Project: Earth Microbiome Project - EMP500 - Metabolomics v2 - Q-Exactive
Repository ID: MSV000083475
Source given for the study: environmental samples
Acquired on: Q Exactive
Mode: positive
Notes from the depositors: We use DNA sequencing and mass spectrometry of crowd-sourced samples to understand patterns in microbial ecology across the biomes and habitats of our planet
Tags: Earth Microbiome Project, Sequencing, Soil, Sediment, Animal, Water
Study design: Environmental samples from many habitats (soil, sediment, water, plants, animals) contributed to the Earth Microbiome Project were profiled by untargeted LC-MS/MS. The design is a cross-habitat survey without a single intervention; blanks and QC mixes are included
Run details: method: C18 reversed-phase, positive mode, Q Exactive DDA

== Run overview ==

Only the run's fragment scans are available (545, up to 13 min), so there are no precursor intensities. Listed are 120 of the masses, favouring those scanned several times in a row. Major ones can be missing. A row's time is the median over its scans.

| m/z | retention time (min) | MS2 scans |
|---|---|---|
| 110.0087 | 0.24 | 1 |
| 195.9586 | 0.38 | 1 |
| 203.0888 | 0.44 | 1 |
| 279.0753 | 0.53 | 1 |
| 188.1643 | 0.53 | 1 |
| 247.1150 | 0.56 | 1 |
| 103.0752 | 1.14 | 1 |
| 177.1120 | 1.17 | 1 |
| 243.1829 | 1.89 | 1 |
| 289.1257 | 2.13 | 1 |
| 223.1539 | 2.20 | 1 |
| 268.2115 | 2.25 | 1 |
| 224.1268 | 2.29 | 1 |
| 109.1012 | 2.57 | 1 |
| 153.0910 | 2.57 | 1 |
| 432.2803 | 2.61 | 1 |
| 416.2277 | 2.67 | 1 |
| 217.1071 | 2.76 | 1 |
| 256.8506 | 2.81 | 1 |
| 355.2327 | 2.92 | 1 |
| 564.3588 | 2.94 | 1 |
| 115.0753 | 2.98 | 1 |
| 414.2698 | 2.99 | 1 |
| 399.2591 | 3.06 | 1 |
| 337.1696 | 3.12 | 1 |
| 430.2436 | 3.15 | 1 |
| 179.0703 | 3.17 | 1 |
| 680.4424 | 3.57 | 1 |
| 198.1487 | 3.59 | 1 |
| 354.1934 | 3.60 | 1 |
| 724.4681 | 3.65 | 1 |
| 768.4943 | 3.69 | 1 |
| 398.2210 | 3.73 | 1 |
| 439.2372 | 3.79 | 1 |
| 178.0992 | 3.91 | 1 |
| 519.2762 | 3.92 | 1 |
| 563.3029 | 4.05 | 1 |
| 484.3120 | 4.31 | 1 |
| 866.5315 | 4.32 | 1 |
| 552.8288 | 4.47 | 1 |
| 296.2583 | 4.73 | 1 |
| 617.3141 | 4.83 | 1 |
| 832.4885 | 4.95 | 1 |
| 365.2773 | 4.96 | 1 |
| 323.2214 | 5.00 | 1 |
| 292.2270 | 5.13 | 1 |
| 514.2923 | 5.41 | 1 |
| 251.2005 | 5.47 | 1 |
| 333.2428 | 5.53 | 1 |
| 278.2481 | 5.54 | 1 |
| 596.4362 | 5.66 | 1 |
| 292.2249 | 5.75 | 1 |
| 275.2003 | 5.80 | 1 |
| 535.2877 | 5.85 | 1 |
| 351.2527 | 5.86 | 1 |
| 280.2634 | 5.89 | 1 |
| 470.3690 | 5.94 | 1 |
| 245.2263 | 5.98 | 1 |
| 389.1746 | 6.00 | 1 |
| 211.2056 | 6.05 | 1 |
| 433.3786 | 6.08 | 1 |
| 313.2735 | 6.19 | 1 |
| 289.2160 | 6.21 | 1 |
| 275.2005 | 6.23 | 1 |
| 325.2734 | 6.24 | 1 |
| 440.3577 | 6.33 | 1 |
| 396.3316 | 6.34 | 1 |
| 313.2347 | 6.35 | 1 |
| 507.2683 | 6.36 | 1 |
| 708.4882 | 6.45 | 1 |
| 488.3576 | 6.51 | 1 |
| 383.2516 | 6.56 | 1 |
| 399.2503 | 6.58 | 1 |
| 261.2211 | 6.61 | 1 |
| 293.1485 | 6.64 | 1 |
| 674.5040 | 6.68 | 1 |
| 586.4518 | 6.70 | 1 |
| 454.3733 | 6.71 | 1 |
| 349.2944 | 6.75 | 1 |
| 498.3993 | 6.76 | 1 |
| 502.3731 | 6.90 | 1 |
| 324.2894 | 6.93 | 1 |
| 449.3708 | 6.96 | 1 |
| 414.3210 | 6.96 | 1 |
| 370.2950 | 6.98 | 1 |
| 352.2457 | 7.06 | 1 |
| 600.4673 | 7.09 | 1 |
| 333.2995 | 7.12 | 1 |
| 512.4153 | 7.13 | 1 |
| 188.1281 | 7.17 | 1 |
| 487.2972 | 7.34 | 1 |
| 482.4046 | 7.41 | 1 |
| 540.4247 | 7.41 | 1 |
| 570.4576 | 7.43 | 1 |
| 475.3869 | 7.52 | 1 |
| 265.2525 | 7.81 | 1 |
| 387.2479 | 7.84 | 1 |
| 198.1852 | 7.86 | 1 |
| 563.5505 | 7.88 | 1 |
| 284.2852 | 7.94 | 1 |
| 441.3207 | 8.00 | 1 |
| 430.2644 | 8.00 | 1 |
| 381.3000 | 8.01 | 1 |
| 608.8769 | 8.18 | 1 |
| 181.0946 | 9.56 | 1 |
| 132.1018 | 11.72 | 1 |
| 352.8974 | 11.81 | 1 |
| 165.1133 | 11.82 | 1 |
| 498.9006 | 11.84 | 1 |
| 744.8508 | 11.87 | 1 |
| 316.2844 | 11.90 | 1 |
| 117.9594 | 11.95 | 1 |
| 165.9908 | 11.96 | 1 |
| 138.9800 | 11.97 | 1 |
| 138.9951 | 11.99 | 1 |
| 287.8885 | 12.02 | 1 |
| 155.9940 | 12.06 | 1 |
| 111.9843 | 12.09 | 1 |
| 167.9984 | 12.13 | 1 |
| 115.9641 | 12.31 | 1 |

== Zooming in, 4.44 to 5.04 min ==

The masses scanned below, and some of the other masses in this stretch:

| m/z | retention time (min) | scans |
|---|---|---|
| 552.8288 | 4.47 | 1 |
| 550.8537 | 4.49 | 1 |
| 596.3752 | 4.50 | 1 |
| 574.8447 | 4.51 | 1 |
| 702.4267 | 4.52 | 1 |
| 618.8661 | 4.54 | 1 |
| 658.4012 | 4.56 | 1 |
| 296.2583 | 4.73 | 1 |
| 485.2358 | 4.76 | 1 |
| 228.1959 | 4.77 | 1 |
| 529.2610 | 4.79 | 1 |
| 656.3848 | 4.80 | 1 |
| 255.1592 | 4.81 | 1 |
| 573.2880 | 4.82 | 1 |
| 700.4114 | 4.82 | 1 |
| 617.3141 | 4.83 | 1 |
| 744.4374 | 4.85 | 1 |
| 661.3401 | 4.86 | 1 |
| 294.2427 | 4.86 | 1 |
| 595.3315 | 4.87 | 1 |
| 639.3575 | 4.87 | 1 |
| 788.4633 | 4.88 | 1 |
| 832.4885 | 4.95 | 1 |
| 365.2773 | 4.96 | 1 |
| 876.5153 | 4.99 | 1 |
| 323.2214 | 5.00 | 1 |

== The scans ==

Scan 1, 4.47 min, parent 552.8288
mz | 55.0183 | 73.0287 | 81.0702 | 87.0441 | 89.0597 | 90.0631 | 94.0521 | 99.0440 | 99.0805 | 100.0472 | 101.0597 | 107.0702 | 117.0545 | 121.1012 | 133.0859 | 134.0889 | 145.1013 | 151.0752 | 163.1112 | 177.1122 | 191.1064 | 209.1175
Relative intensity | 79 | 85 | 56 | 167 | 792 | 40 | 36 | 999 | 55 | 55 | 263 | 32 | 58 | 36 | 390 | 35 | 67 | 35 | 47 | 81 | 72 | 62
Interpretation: Fragments with one fitting formula: 145.1013 C11H13+, 133.0859 C6H13O3+, 117.0545 C5H9O3+, 101.0597 C5H9O2+, 99.0805 C6H11O+, 99.0440 C5H7O2+, 89.0597 C4H9O2+, 87.0441 C4H7O2+, 81.0702 C6H9+, 73.0287 C3H5O2+, 55.0183 C3H3O+. Commonly read as 133.0859 (polyethylene glycol unit), 89.0597 (polyethylene glycol unit), though other structures fit.

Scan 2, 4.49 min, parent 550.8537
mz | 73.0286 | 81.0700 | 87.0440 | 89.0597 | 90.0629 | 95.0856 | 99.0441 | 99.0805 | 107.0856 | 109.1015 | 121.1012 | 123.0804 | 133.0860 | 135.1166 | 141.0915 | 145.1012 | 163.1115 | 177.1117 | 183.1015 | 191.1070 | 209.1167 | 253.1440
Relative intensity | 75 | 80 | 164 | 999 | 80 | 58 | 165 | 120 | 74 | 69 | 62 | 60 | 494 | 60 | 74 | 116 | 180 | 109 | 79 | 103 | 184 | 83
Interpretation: Fragments with one fitting formula: 163.1115 C11H15O+, 145.1012 C11H13+, 141.0915 C8H13O2+, 135.1166 C10H15+, 133.0860 C6H13O3+, 123.0804 C8H11O+, 121.1012 C9H13+, 109.1015 C8H13+, 107.0856 C8H11+, 99.0805 C6H11O+, 99.0441 C5H7O2+, 95.0856 C7H11+, 89.0597 C4H9O2+, 87.0440 C4H7O2+, 81.0700 C6H9+, 73.0286 C3H5O2+. Commonly read as 133.0860 (polyethylene glycol unit), 89.0597 (polyethylene glycol unit), though other structures fit.

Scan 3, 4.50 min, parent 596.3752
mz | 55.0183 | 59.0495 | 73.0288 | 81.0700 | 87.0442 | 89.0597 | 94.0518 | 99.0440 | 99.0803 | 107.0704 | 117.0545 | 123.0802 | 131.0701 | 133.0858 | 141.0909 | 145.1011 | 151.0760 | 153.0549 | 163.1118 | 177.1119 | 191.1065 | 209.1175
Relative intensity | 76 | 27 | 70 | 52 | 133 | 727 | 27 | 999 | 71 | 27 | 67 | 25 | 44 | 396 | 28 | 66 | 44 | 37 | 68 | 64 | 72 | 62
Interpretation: Fragments with one fitting formula: 163.1118 C11H15O+, 145.1011 C11H13+, 133.0858 C6H13O3+, 117.0545 C5H9O3+, 99.0803 C6H11O+, 99.0440 C5H7O2+, 89.0597 C4H9O2+, 87.0442 C4H7O2+, 81.0700 C6H9+, 73.0288 C3H5O2+, 55.0183 C3H3O+. Commonly read as 133.0858 (polyethylene glycol unit), 89.0597 (polyethylene glycol unit), though other structures fit.

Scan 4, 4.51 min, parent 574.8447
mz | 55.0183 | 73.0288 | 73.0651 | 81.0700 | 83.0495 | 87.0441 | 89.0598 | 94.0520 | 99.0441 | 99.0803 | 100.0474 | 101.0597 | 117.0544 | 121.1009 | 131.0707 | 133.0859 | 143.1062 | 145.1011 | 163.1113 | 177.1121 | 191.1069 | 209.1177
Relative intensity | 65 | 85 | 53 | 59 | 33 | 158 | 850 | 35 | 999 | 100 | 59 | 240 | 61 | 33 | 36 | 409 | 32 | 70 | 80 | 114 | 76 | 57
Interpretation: Fragments with one fitting formula: 163.1113 C11H15O+, 145.1011 C11H13+, 133.0859 C6H13O3+, 117.0544 C5H9O3+, 101.0597 C5H9O2+, 99.0803 C6H11O+, 99.0441 C5H7O2+, 89.0598 C4H9O2+, 87.0441 C4H7O2+, 81.0700 C6H9+, 73.0651 C4H9O+, 73.0288 C3H5O2+, 55.0183 C3H3O+. Commonly read as 133.0859 (polyethylene glycol unit), 89.0598 (polyethylene glycol unit), though other structures fit.

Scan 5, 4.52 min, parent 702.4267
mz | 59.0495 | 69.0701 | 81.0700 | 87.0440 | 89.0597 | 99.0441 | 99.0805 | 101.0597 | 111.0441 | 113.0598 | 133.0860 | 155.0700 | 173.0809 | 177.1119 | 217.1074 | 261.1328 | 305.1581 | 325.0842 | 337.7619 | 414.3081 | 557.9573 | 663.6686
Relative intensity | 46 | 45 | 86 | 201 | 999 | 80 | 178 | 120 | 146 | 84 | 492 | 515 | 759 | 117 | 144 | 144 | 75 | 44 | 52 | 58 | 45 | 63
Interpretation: Tentative composition C32H64NO15+.
Assigned peaks:
  59.0495 C3H7O+
  69.0701 C5H9+
  81.0700 C6H9+
  87.0440 C4H7O2+
  89.0597 C4H9O2+
  99.0441 C5H7O2+
  99.0805 C6H11O+
  101.0597 C5H9O2+
  111.0441 C6H7O2+
  113.0598 C6H9O2+
  133.0860 C6H13O3+
  155.0700 C8H11O3+
  173.0809 C8H13O4+
  177.1119 C8H17O4+
  217.1074 C10H17O5+
  261.1328 C12H21O6+

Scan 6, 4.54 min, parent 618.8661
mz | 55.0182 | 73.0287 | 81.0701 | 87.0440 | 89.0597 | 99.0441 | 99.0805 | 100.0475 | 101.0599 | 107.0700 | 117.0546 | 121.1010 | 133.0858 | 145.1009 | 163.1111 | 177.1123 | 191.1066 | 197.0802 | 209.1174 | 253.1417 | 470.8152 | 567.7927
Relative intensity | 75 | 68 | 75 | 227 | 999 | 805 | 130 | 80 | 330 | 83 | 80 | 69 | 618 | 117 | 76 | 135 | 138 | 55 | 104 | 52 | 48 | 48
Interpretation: Fragments with one fitting formula: 145.1009 C11H13+, 133.0858 C6H13O3+, 121.1010 C9H13+, 117.0546 C5H9O3+, 107.0700 C4H11O3+, 101.0599 C5H9O2+, 99.0805 C6H11O+, 99.0441 C5H7O2+, 89.0597 C4H9O2+, 87.0440 C4H7O2+, 81.0701 C6H9+, 73.0287 C3H5O2+, 55.0182 C3H3O+. Commonly read as 133.0858 (polyethylene glycol unit), 89.0597 (polyethylene glycol unit), though other structures fit.

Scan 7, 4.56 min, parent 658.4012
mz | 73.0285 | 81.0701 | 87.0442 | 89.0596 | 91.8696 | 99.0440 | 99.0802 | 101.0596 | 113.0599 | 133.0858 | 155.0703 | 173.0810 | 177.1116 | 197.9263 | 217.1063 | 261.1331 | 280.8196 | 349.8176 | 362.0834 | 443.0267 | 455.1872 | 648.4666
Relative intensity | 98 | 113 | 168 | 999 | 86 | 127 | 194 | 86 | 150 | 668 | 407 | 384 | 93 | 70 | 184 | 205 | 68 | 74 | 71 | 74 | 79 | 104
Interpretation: Formula candidates: C30H60NO14+, score 0.88. If right, neutral C30H56O14, [M+NH4]+. Under C30H60NO14+: assigned product ions: 261.1331 C12H21O6+, 217.1063 C10H17O5+, 177.1116 C8H17O4+, 173.0810 C8H13O4+, 155.0703 C8H11O3+, 133.0858 C6H13O3+, 113.0599 C6H9O2+, 101.0596 C5H9O2+, 99.0802 C6H11O+, 99.0440 C5H7O2+, 89.0596 C4H9O2+, 87.0442 C4H7O2+, 81.0701 C6H9+, 73.0285 C3H5O2+.

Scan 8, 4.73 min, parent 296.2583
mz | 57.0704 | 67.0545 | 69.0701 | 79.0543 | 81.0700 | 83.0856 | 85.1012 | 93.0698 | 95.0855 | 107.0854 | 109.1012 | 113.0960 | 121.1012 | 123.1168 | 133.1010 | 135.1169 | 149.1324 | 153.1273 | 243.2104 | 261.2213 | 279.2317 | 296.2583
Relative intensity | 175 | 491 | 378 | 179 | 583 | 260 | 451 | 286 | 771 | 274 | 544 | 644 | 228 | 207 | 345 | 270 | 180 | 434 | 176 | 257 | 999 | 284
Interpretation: Composition C18H34NO2+; not identified further.
Assigned peaks:
  57.0704 C4H9+
  67.0545 C5H7+
  69.0701 C5H9+
  79.0543 C6H7+
  81.0700 C6H9+
  83.0856 C6H11+
  85.1012 C6H13+
  93.0698 C7H9+
  95.0855 C7H11+
  107.0854 C8H11+
  109.1012 C8H13+
  113.0960 C7H13O+
  121.1012 C9H13+
  123.1168 C9H15+
  133.1010 C10H13+
  135.1169 C10H15+
  149.1324 C11H17+
  153.1273 C10H17O+
  243.2104 C18H27+ (loss of 2 H2O + NH3)
  261.2213 C18H29O+ (loss of H2O + NH3)
  279.2317 C18H31O2+ (loss of NH3)
  296.2583 precursor

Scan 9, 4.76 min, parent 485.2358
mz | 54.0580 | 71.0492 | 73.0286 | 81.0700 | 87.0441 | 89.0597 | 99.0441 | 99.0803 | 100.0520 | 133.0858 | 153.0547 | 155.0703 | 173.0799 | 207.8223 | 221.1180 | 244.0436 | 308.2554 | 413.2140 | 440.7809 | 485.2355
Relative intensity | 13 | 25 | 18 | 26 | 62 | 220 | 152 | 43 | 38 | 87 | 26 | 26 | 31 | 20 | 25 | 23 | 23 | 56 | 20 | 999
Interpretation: Fragments with one fitting formula: 155.0703 C8H11O3+, 153.0547 C8H9O3+, 133.0858 C6H13O3+, 99.0803 C6H11O+, 99.0441 C5H7O2+, 89.0597 C4H9O2+, 87.0441 C4H7O2+, 81.0700 C6H9+, 73.0286 C3H5O2+, 71.0492 C4H7O+. Commonly read as 133.0858 (polyethylene glycol unit), 89.0597 (polyethylene glycol unit), though other structures fit.

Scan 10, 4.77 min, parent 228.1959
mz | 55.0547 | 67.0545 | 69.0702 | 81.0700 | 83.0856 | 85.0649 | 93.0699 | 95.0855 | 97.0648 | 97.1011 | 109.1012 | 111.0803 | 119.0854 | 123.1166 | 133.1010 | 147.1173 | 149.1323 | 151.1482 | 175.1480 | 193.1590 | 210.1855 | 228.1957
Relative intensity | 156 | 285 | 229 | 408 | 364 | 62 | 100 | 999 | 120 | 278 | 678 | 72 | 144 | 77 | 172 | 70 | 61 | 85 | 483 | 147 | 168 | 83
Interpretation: Composition C13H26NO2+; not identified further. Class: Fatty Acyls.
Assigned peaks:
  55.0547 C4H7+
  67.0545 C5H7+
  69.0702 C5H9+
  81.0700 C6H9+
  83.0856 C6H11+
  85.0649 C5H9O+
  93.0699 C7H9+
  95.0855 C7H11+
  97.0648 C6H9O+
  97.1011 C7H13+
  109.1012 C8H13+
  111.0803 C7H11O+
  119.0854 C9H11+
  123.1166 C9H15+
  133.1010 C10H13+
  147.1173 C11H15+
  149.1323 C11H17+
  151.1482 C11H19+ (loss of C2H7NO2)
  175.1480 C13H19+ (loss of 2 H2O + NH3)
  193.1590 C13H21O+ (loss of H2O + NH3)
  210.1855 C13H24NO+ (loss of H2O)
  228.1957 precursor

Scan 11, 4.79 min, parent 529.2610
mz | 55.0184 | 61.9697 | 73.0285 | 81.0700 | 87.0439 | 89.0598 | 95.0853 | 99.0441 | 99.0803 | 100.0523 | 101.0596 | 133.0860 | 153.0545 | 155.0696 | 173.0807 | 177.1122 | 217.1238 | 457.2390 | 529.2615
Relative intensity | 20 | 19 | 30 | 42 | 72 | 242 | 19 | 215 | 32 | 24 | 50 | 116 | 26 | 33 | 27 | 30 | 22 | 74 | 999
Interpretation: Tentative composition C22H37N6O9+. The call may need more than this one scan.
Assigned peaks:
  55.0184 C3H3O+
  73.0285 C3H5O2+
  81.0700 C6H9+
  87.0439 C4H7O2+
  89.0598 C4H9O2+
  95.0853 C7H11+
  99.0441 C5H7O2+
  99.0803 C6H11O+
  101.0596 C5H9O2+
  133.0860 C6H13O3+
  153.0545 C8H9O3+
  155.0696 C8H11O3+
  173.0807 C8H13O4+
  177.1122 C8H17O4+
  457.2390 C19H33N6O7+ (loss of C3H4O2)
  529.2615 precursor

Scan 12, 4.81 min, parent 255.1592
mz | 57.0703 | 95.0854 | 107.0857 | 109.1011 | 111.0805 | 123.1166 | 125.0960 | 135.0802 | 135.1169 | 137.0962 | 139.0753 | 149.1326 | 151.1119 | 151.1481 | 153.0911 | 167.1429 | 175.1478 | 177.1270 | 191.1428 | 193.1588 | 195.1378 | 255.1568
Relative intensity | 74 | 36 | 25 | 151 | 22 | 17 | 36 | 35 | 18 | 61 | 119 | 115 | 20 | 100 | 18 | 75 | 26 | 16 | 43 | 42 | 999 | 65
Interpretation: Ion C14H23O4+, likely [M+H]+ of C14H22O4; structure open.
Assigned peaks:
  57.0703 C4H9+
  109.1011 C8H13+
  137.0962 C9H13O+
  139.0753 C8H11O2+
  149.1326 C11H17+
  151.1481 C11H19+
  167.1429 C11H19O+ (loss of C3H4O3)
  191.1428 C13H19O+ (loss of CH2O2 + H2O)
  193.1588 C13H21O+ (loss of CH2O3)
  195.1378 C12H19O2+ (loss of C2H4O2)
  255.1568 precursor

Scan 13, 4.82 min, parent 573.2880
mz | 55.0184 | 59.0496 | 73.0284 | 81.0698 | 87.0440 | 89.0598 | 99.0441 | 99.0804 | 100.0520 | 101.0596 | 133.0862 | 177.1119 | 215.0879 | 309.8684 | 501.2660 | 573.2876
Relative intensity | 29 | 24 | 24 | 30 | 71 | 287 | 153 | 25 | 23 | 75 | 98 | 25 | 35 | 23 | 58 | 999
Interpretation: Ion C26H46NaO12+, likely [M+Na]+ of C26H46O12; structure open. Class: Carboxylic acids and derivatives.
Assigned peaks:
  55.0184 C3H3O+
  59.0496 C3H7O+
  73.0284 C3H5O2+
  81.0698 C6H9+
  87.0440 C4H7O2+
  89.0598 C4H9O2+
  99.0441 C5H7O2+
  99.0804 C6H11O+
  101.0596 C5H9O2+
  133.0862 C6H13O3+
  177.1119 C8H17O4+
  501.2660 C23H42NaO10+ (loss of C3H4O2)
  573.2876 precursor

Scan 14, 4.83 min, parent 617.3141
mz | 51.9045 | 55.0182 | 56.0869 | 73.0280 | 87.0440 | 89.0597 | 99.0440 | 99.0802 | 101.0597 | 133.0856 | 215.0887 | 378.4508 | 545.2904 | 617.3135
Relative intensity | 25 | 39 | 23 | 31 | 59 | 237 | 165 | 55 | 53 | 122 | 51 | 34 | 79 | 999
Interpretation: [M+Na]+ of C28H50O13; best candidate, uncertain: C#CCOCCOCCOCCOCCOCCOCCOCCOCCOCCOCCOCCOC(=O)C=C.
Possible structures for C28H50O13 [M+Na]+ (probability):
  67% C#CCOCCOCCOCCOCCOCCOCCOCCOCCOCCOCCOCCOC(=O)C=C
  33% not listed
Assigned peaks:
  55.0182 C3H3O+
  73.0280 C3H5O2+
  87.0440 C4H7O2+
  89.0597 C4H9O2+
  99.0440 C5H7O2+
  99.0802 C6H11O+
  101.0597 C5H9O2+
  133.0856 C6H13O3+
  215.0887 C8H16NaO5+
  617.3135 precursor

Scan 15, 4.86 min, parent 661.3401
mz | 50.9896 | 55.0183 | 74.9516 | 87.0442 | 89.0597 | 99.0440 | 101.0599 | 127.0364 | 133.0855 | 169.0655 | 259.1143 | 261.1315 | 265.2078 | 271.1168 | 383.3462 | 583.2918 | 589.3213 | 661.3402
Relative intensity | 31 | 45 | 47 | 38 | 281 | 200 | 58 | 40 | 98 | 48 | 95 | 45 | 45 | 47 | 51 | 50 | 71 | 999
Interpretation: Precursor loses C6H6 to 583.2918. Fragments with one fitting formula: 133.0855 C6H13O3+, 101.0599 C5H9O2+, 99.0440 C5H7O2+, 89.0597 C4H9O2+, 87.0442 C4H7O2+, 55.0183 C3H3O+. Commonly read as 133.0855 (polyethylene glycol unit), 89.0597 (polyethylene glycol unit), though other structures fit.

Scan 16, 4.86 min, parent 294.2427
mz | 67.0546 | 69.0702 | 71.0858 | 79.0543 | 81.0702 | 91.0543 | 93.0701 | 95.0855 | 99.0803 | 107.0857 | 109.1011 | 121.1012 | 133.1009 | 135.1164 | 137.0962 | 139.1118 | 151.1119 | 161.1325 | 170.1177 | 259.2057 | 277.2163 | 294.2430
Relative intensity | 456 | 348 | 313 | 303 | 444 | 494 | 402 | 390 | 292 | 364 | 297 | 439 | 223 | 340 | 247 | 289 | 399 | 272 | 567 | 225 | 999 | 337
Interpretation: Composition C18H32NO2+; not identified further.
Assigned peaks:
  67.0546 C5H7+
  69.0702 C5H9+
  71.0858 C5H11+
  79.0543 C6H7+
  81.0702 C6H9+
  91.0543 C7H7+
  93.0701 C7H9+
  95.0855 C7H11+
  99.0803 C6H11O+
  107.0857 C8H11+
  109.1011 C8H13+
  121.1012 C9H13+
  133.1009 C10H13+
  135.1164 C10H15+
  137.0962 C9H13O+
  139.1118 C9H15O+
  151.1119 C10H15O+
  161.1325 C12H17+
  170.1177 C9H16NO2+
  259.2057 C18H27O+ (loss of H2O + NH3)
  277.2163 C18H29O2+ (loss of NH3)
  294.2430 precursor

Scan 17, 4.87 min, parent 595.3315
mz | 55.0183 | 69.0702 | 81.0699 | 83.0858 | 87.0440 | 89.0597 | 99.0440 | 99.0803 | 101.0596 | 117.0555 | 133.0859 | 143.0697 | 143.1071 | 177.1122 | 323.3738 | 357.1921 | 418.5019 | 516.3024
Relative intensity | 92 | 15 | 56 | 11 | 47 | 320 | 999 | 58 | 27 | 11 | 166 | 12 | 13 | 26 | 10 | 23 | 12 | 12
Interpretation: Appears at about the same time as scan 14, and together they fit one molecule, C28H50O13, as [M+Na]+ there and [M+H]+ here. The ion is then C28H51O13+.
Assigned peaks:
  55.0183 C3H3O+
  81.0699 C6H9+
  87.0440 C4H7O2+
  89.0597 C4H9O2+
  99.0440 C5H7O2+
  99.0803 C6H11O+
  133.0859 C6H13O3+

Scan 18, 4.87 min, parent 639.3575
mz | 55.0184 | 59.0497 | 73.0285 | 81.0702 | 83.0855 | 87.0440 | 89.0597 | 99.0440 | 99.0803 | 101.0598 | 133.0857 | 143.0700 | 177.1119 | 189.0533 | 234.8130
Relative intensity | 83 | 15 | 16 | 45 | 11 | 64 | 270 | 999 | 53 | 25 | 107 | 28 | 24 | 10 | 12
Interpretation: Tentative composition C30H55O14+. Another ion of the same compound would help confirm this.
Assigned peaks:
  55.0184 C3H3O+
  81.0702 C6H9+
  87.0440 C4H7O2+
  89.0597 C4H9O2+
  99.0440 C5H7O2+
  99.0803 C6H11O+
  133.0857 C6H13O3+

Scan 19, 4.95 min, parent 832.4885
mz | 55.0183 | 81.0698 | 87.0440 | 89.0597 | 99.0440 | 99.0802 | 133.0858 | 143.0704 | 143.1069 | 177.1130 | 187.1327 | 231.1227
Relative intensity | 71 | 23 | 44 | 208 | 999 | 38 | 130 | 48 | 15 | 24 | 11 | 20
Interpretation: Ion C38H74NO18+, likely [M+NH4]+ of C38H70O18; structure open.
Assigned peaks:
  55.0183 C3H3O+
  87.0440 C4H7O2+
  89.0597 C4H9O2+
  99.0440 C5H7O2+
  133.0858 C6H13O3+
  143.0704 C7H11O3+

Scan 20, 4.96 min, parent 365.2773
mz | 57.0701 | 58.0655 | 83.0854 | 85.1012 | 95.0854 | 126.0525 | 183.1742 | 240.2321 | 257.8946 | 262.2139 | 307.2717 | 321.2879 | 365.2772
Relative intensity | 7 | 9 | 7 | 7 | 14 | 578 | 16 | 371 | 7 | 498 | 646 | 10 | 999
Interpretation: Lauramidopropyl betaine, CCCCCCCCCCCC(=O)NCCC[N+](C)(C)CC(=O)[O-] or a close isomer (C19H38N2O3, [M+Na]+). Class: Carboxylic acids and derivatives.
Assigned peaks:
  126.0525 C4H9NNaO2+
  240.2321 C15H30NO+
  262.2139 C15H29NNaO+
  307.2717 C17H36N2NaO+ (loss of C2H2O2)
  365.2772 precursor

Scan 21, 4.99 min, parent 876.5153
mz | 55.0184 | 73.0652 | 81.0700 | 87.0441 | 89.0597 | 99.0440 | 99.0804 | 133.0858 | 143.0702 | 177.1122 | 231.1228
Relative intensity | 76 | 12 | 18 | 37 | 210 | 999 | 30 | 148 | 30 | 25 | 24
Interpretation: Tentative composition C40H78NO19+.
Assigned peaks:
  55.0184 C3H3O+
  89.0597 C4H9O2+
  99.0440 C5H7O2+
  133.0858 C6H13O3+

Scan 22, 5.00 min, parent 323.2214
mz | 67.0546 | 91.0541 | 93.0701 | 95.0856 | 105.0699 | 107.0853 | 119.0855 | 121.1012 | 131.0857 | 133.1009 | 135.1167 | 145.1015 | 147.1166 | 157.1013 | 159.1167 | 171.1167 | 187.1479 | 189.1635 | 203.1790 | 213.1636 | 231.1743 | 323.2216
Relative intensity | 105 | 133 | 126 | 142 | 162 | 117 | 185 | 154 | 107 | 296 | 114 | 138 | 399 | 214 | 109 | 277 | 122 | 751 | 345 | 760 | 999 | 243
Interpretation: Composition C19H31O4+; not identified further.
Assigned peaks:
  67.0546 C5H7+
  91.0541 C7H7+
  93.0701 C7H9+
  95.0856 C7H11+
  105.0699 C8H9+
  107.0853 C8H11+
  119.0855 C9H11+
  121.1012 C9H13+
  131.0857 C10H11+
  133.1009 C10H13+
  135.1167 C10H15+
  145.1015 C11H13+
  147.1166 C11H15+
  157.1013 C12H13+
  159.1167 C12H15+
  171.1167 C13H15+
  187.1479 C14H19+
  189.1635 C14H21+
  203.1790 C15H23+
  213.1636 C16H21+
  231.1743 C16H23O+ (loss of C3H8O3)
  323.2216 precursor

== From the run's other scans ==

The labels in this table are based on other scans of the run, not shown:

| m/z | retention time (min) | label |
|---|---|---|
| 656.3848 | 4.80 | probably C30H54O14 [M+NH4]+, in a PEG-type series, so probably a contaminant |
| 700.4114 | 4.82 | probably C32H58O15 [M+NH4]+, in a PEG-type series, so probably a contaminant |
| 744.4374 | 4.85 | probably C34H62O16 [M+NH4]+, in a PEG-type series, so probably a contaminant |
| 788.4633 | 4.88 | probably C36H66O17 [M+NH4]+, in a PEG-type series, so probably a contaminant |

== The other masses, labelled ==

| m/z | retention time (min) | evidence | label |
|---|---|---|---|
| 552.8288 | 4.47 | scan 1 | unassigned |
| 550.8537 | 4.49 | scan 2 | unassigned |
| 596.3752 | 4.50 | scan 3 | unassigned |
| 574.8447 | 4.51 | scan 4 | unassigned |
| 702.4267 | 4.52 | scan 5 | tentatively C32H64NO15+ |
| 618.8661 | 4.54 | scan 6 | unassigned |
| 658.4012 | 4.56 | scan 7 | unassigned |
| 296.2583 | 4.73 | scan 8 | C18H34NO2+ |
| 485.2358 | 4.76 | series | probably an ethoxylated polymer, one of a series 44.026 Da apart in neutral mass |
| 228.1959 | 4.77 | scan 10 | C13H26NO2+ |
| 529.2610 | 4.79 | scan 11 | tentatively C22H37N6O9+ |
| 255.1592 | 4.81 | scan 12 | probably C14H22O4 [M+H]+ |
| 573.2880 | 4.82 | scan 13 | probably C26H46O12 [M+Na]+, in a PEG-type series, so probably a contaminant |
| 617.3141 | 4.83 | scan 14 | tentatively C#CCOCCOCCOCCOCCOCCOCCOCCOCCOCCOCCOCCOC(=O)C=C, C28H50O13 [M+Na]+, usually a lab contaminant |
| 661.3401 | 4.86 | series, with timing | probably [M+Na]+ of the molecule that gives 656.3848 (C30H54O14), in a PEG-type series, so probably a contaminant |
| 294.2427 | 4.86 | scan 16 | C18H32NO2+ |
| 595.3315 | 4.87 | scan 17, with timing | probably [M+H]+ of the molecule that gives 617.3141 (C28H50O13), usually a lab contaminant |
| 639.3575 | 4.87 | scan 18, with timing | probably [M+H]+ of the molecule that gives 656.3848 (C30H54O14), in a PEG-type series, so probably a contaminant |
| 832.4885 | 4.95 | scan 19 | probably C38H70O18 [M+NH4]+, in a PEG-type series, so probably a contaminant |
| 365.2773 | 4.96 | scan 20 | Lauramidopropyl betaine or an isomer, C19H38N2O3 [M+Na]+, usually a lab contaminant |
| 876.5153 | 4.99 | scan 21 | tentatively C40H78NO19+, in a PEG-type series, so probably a contaminant |
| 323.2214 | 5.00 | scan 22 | C19H31O4+ |

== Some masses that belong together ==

- At 4.80 min, 3 masses probably come from one molecule, C30H54O14, in a PEG-type series, so probably a contaminant: 656.3848 [M+NH4]+, 639.3575 [M+H]+ and 661.3401 [M+Na]+.
- At 4.83 min, 2 masses probably come from one molecule, tentatively C#CCOCCOCCOCCOCCOCCOCCOCCOCCOCCOCCOCCOC(=O)C=C (C28H50O13), usually a lab contaminant: 617.3141 [M+Na]+ and 595.3315 [M+H]+.